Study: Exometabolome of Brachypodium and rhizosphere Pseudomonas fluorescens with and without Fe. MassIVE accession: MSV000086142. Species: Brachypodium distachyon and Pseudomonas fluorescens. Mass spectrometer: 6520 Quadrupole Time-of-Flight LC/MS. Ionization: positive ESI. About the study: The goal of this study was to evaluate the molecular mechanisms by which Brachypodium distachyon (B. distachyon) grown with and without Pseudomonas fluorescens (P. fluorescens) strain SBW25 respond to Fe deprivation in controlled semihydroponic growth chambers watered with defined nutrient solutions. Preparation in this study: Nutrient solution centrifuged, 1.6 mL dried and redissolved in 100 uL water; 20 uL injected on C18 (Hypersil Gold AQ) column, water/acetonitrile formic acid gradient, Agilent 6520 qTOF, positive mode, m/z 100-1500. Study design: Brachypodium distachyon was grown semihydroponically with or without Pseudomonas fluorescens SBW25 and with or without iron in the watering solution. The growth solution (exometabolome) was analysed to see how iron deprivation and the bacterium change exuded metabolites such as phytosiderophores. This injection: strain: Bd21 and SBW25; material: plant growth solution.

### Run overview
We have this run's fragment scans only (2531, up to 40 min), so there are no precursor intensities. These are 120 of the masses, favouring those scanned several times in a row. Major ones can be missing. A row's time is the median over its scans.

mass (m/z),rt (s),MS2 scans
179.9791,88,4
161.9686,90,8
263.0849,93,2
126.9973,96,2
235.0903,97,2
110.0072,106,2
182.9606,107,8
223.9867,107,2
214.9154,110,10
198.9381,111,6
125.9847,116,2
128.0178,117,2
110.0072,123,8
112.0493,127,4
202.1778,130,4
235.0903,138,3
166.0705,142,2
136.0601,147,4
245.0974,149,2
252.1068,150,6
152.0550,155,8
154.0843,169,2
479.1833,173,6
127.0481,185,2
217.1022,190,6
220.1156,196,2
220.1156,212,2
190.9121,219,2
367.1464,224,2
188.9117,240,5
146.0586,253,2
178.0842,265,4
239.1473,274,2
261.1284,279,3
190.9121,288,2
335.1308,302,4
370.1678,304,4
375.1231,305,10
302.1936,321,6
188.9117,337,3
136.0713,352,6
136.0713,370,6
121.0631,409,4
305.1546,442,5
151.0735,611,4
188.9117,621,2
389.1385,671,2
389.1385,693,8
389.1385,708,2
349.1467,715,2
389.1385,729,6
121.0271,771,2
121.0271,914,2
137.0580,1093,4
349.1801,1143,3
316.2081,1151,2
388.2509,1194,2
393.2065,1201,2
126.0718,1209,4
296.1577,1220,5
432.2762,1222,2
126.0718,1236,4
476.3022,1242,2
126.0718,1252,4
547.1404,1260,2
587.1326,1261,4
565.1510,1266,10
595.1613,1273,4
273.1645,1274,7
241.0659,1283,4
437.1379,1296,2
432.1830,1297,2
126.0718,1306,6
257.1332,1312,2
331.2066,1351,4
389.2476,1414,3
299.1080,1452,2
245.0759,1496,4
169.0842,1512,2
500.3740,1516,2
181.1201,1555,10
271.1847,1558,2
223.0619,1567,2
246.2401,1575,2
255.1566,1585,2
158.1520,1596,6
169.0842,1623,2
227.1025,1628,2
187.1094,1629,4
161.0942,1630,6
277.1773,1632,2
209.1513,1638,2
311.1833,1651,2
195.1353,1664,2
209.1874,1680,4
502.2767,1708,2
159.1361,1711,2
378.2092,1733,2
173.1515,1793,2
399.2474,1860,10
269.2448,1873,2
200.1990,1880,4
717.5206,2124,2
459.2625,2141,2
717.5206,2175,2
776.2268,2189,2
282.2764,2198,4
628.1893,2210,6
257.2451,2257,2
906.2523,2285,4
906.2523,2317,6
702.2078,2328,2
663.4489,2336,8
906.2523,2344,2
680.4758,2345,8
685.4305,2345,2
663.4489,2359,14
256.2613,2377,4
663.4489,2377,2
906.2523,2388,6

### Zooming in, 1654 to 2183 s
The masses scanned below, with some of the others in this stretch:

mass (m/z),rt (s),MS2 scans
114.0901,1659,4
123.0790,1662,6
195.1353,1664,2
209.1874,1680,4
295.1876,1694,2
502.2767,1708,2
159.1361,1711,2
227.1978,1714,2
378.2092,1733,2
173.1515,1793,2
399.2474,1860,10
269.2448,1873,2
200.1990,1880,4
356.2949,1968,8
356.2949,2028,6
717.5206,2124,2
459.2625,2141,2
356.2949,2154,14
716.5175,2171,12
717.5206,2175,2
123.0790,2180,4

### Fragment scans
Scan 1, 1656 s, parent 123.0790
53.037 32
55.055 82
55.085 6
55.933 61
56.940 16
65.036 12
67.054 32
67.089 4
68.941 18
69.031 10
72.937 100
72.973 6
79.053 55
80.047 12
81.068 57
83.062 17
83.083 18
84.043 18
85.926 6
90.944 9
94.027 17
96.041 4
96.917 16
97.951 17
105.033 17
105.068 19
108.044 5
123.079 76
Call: Best ion formula, uncertain: C8H11O+. Much of the strong signal is not assigned to this ion.

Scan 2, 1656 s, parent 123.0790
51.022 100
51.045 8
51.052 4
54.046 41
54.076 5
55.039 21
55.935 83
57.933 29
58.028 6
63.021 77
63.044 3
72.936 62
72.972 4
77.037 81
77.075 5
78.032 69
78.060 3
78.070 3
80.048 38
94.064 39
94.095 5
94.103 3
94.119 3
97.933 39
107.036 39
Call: Best ion formula, uncertain: C8H11O+. Much of the strong signal is not assigned to this ion.

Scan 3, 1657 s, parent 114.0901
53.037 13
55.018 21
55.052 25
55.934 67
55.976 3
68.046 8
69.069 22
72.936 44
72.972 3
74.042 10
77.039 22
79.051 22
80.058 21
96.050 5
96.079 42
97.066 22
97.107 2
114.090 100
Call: Ion formula C6H12NO+; adduct and structure open. A better scan would help confirm this.

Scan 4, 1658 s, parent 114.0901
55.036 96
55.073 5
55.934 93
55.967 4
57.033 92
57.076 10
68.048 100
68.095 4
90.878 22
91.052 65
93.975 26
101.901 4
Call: Ion C6H12NO+, likely [M+H]+ of C6H11NO; structure open. Much of the strong signal is not assigned to this ion.

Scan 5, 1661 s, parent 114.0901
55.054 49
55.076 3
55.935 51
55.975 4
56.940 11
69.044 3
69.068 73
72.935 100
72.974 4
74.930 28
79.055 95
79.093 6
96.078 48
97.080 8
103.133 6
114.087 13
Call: Ion formula C6H12NO+; adduct and structure open. A better scan would help confirm this. Much of the strong signal is not assigned to this ion.

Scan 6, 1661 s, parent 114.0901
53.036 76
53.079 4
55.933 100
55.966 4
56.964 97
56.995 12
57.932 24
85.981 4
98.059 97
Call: Ion C6H12NO+, likely [M+H]+ of C6H11NO; structure open. Much of the strong signal is not assigned to this ion.

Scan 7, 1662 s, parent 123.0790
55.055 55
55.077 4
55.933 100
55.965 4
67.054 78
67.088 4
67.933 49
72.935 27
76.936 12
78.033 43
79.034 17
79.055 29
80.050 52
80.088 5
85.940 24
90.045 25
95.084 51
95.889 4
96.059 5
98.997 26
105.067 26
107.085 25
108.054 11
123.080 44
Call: Ion formula C8H11O+; adduct and structure open.

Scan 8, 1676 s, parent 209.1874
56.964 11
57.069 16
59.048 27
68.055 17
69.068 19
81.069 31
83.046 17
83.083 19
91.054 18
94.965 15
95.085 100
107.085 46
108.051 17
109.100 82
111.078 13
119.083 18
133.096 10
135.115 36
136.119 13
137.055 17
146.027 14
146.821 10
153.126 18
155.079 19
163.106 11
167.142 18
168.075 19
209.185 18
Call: Ion formula C14H25O+; adduct and structure open. (p = 0.90).
Peak formulas, by exact mass: 57.069 = C4H9+ loss of C10H16O | 59.048 = C3H7O+ loss of C11H18 | 69.068 = C5H9+ loss of C9H16O | 81.069 = C6H9+ loss of C8H16O | 91.054 = C7H7+ | 95.085 = C7H11+ loss of C7H14O | 107.085 = C8H11+ loss of C6H14O | 109.100 = C8H13+ loss of C6H12O | 135.115 = C10H15+ loss of C4H10O | 153.126 = C10H17O+ loss of C4H8 | 167.142 = C11H19O+ loss of C3H6

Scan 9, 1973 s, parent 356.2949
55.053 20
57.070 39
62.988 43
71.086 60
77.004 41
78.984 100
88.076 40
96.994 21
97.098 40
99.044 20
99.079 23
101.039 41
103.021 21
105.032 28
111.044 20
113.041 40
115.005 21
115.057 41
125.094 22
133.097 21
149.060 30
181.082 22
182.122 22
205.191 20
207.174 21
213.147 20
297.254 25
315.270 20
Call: Fragments with one fitting formula: 111.044 C6H7O2+, 99.044 C5H7O2+, 88.076 C4H10NO+, 71.086 C5H11+, 57.070 C4H9+, 55.053 C4H7+.

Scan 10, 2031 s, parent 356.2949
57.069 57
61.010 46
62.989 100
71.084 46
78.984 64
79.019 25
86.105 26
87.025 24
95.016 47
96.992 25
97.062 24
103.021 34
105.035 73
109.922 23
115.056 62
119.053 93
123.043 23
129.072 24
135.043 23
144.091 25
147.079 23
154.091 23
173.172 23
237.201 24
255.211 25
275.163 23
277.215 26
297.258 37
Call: Fragments with one fitting formula: 71.084 C5H11+, 57.069 C4H9+.

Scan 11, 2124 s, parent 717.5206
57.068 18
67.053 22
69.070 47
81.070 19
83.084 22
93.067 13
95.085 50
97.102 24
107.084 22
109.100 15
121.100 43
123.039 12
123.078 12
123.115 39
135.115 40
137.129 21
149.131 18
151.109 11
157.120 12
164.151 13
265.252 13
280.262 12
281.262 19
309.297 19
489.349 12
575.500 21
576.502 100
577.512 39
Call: Ion formula C39H75NO8P+; adduct and structure open. The selected precursor is its M+1 isotope peak. (p = 0.96)

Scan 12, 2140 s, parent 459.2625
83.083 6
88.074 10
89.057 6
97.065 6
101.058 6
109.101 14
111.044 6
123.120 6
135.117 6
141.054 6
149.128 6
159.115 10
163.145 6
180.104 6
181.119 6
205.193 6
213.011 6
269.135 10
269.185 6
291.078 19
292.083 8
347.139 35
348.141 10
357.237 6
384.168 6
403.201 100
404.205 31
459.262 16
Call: Neutral losses: C4H8 to 403.201. Fragments with one fitting formula: 111.044 C6H7O2+, 109.101 C8H13+, 97.065 C6H9O+, 88.074 C4H10NO+.

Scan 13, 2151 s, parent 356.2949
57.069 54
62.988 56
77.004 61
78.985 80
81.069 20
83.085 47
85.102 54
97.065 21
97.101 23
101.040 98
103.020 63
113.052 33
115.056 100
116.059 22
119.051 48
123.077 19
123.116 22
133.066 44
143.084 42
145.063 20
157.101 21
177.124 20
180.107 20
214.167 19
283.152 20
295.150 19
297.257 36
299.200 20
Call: Fragments with one fitting formula: 143.084 C11H11+, 123.116 C9H15+, 97.101 C7H13+, 83.085 C6H11+, 81.069 C6H9+, 57.069 C4H9+.

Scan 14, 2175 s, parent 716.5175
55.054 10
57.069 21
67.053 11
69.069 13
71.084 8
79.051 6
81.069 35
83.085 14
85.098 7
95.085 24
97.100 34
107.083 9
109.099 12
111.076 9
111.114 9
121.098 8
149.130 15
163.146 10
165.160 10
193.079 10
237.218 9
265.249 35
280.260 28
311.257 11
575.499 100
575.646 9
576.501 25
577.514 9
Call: [M+H]+ of PE 34:2, C39H74NO8P (rule-based lipid annotation).
Peak formulas, by exact mass: 55.054 = C4H7+ | 57.069 = C4H9+ | 67.053 = C5H7+ | 69.069 = C5H9+ | 71.084 = C5H11+ | 81.069 = C6H9+ | 83.085 = C6H11+ | 95.085 = C7H11+ | 97.100 = C7H13+ | 109.099 = C8H13+ | 149.130 = C11H17+ | 163.146 = C12H19+ | 237.218 = C16H29O+ | 265.249 = C18H33O+ | 280.260 = C18H34NO+ | 575.499 = C37H67O4+ loss of C2H8NO4P | 577.514 = C37H69O4+ loss of C2H6NO4P

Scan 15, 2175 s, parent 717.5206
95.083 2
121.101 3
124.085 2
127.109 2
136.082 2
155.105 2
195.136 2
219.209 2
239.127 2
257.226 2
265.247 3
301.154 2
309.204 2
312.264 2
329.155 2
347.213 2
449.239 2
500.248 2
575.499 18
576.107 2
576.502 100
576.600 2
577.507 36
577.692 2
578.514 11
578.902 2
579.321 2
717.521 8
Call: Ion formula C39H75NO8P+; adduct and structure open. The selected precursor is its M+1 isotope peak.

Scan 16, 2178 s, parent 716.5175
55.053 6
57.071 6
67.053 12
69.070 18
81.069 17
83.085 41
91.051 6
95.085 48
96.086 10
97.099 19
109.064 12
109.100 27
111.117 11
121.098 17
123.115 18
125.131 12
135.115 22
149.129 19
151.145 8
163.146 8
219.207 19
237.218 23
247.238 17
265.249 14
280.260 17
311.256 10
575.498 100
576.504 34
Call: [M+H]+ of PE 34:2, C39H74NO8P (rule-based lipid annotation). Only the total of carbons and double bonds is known.
Peak formulas, by exact mass: 55.053 = C4H7+ | 67.053 = C5H7+ | 69.070 = C5H9+ | 81.069 = C6H9+ | 83.085 = C6H11+ | 95.085 = C7H11+ | 97.099 = C7H13+ | 109.064 = C7H9O+ | 109.100 = C8H13+ | 111.117 = C8H15+ | 123.115 = C9H15+ | 125.131 = C9H17+ | 135.115 = C10H15+ | 163.146 = C12H19+ | 219.207 = C16H27+ | 247.238 = C18H31+ | 265.249 = C18H33O+ | 280.260 = C18H34NO+ | 311.256 = C19H35O3+ | 575.498 = C37H67O4+ loss of C2H8NO4P

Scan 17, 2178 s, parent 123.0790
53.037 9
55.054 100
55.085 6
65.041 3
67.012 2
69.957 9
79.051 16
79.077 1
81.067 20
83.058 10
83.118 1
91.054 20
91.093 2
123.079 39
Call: Best ion formula, uncertain: C8H11O+. (p = 0.79).
Peak formulas, by exact mass: 55.054 = C4H7+ loss of C4H4O | 91.054 = C7H7+ loss of CH4O | 123.079 = C8H11O+ precursor
Structure candidates for C8H10O [M+H]+, most likely first: 2,5-dimethyl-7-oxabicyclo[2.2.1]hepta-1,3-diene, Cc1cc2oc1CC2C 0.14 | 4-methyl-6-methylidenebicyclo[3.1.0]hex-3-en-2-ol, C=C1C2C(C)=CC(O)C12 0.07 | 8-oxatricyclo[4.3.0.01,4]non-2-ene, C1=CC23COCC2CC13 0.06 | 1-cyclobutylbut-3-yn-1-one, C#CCC(=O)C1CCC1 0.05 | something else 0.68

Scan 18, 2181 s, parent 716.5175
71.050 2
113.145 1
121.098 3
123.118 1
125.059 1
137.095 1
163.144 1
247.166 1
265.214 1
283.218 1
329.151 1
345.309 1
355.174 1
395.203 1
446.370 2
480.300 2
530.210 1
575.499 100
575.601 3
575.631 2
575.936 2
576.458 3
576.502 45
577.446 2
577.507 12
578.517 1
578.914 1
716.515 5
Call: Fragments are those of a phosphatidylethanolamine. Mass fits PE 34:2, C39H74NO8P, as [M+H]+.
Peak formulas, by exact mass: 575.499 = C37H67O4+ loss of C2H8NO4P | 716.515 = C39H75NO8P+ precursor

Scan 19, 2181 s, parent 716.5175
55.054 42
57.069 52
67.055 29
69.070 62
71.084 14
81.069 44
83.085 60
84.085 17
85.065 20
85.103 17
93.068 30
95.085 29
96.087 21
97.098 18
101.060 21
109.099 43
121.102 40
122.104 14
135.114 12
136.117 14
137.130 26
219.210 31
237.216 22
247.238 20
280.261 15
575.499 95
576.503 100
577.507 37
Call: [M+H]+ of PE 34:2, C39H74NO8P (rule-based lipid annotation).
Peak formulas, by exact mass: 55.054 = C4H7+ | 57.069 = C4H9+ | 69.070 = C5H9+ | 81.069 = C6H9+ | 83.085 = C6H11+ | 93.068 = C7H9+ | 95.085 = C7H11+ | 101.060 = C5H9O2+ | 109.099 = C8H13+ | 219.210 = C16H27+ | 280.261 = C18H34NO+ | 575.499 = C37H67O4+ loss of C2H8NO4P | 576.503 = C33H71NO4P+ loss of C6H4O4

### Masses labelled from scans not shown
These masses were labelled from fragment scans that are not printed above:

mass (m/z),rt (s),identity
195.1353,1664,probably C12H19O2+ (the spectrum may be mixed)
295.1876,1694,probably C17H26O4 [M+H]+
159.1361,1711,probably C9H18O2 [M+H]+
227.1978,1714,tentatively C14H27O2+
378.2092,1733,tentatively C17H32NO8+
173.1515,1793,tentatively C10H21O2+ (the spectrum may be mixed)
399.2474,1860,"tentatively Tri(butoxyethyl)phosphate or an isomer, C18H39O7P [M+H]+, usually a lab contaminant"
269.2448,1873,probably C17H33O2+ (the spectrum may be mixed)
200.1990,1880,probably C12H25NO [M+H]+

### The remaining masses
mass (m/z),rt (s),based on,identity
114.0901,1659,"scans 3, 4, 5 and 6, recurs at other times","probably C6H11NO [M+H]+ (the spectrum may be mixed) (perhaps background, or a peak's tail)"
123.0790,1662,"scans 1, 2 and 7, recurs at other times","tentatively C8H11O+ (the spectrum may be mixed) (perhaps background, or a peak's tail)"
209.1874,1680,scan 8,C14H25O+
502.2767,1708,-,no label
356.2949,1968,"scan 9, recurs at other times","no label (perhaps background, or a peak's tail)"
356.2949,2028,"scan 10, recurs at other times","no label (perhaps background, or a peak's tail)"
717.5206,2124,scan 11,perhaps an isotope peak of C39H75NO8P+
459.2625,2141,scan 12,no label
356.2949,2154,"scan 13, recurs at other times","no label (perhaps background, or a peak's tail)"
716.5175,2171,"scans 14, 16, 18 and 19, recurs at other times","PE 34:2, C39H74NO8P [M+H]+ (perhaps background, or a peak's tail)"
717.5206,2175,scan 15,perhaps an isotope peak of C39H75NO8P+
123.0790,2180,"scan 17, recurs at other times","tentatively C8H11O+ (perhaps background, or a peak's tail)"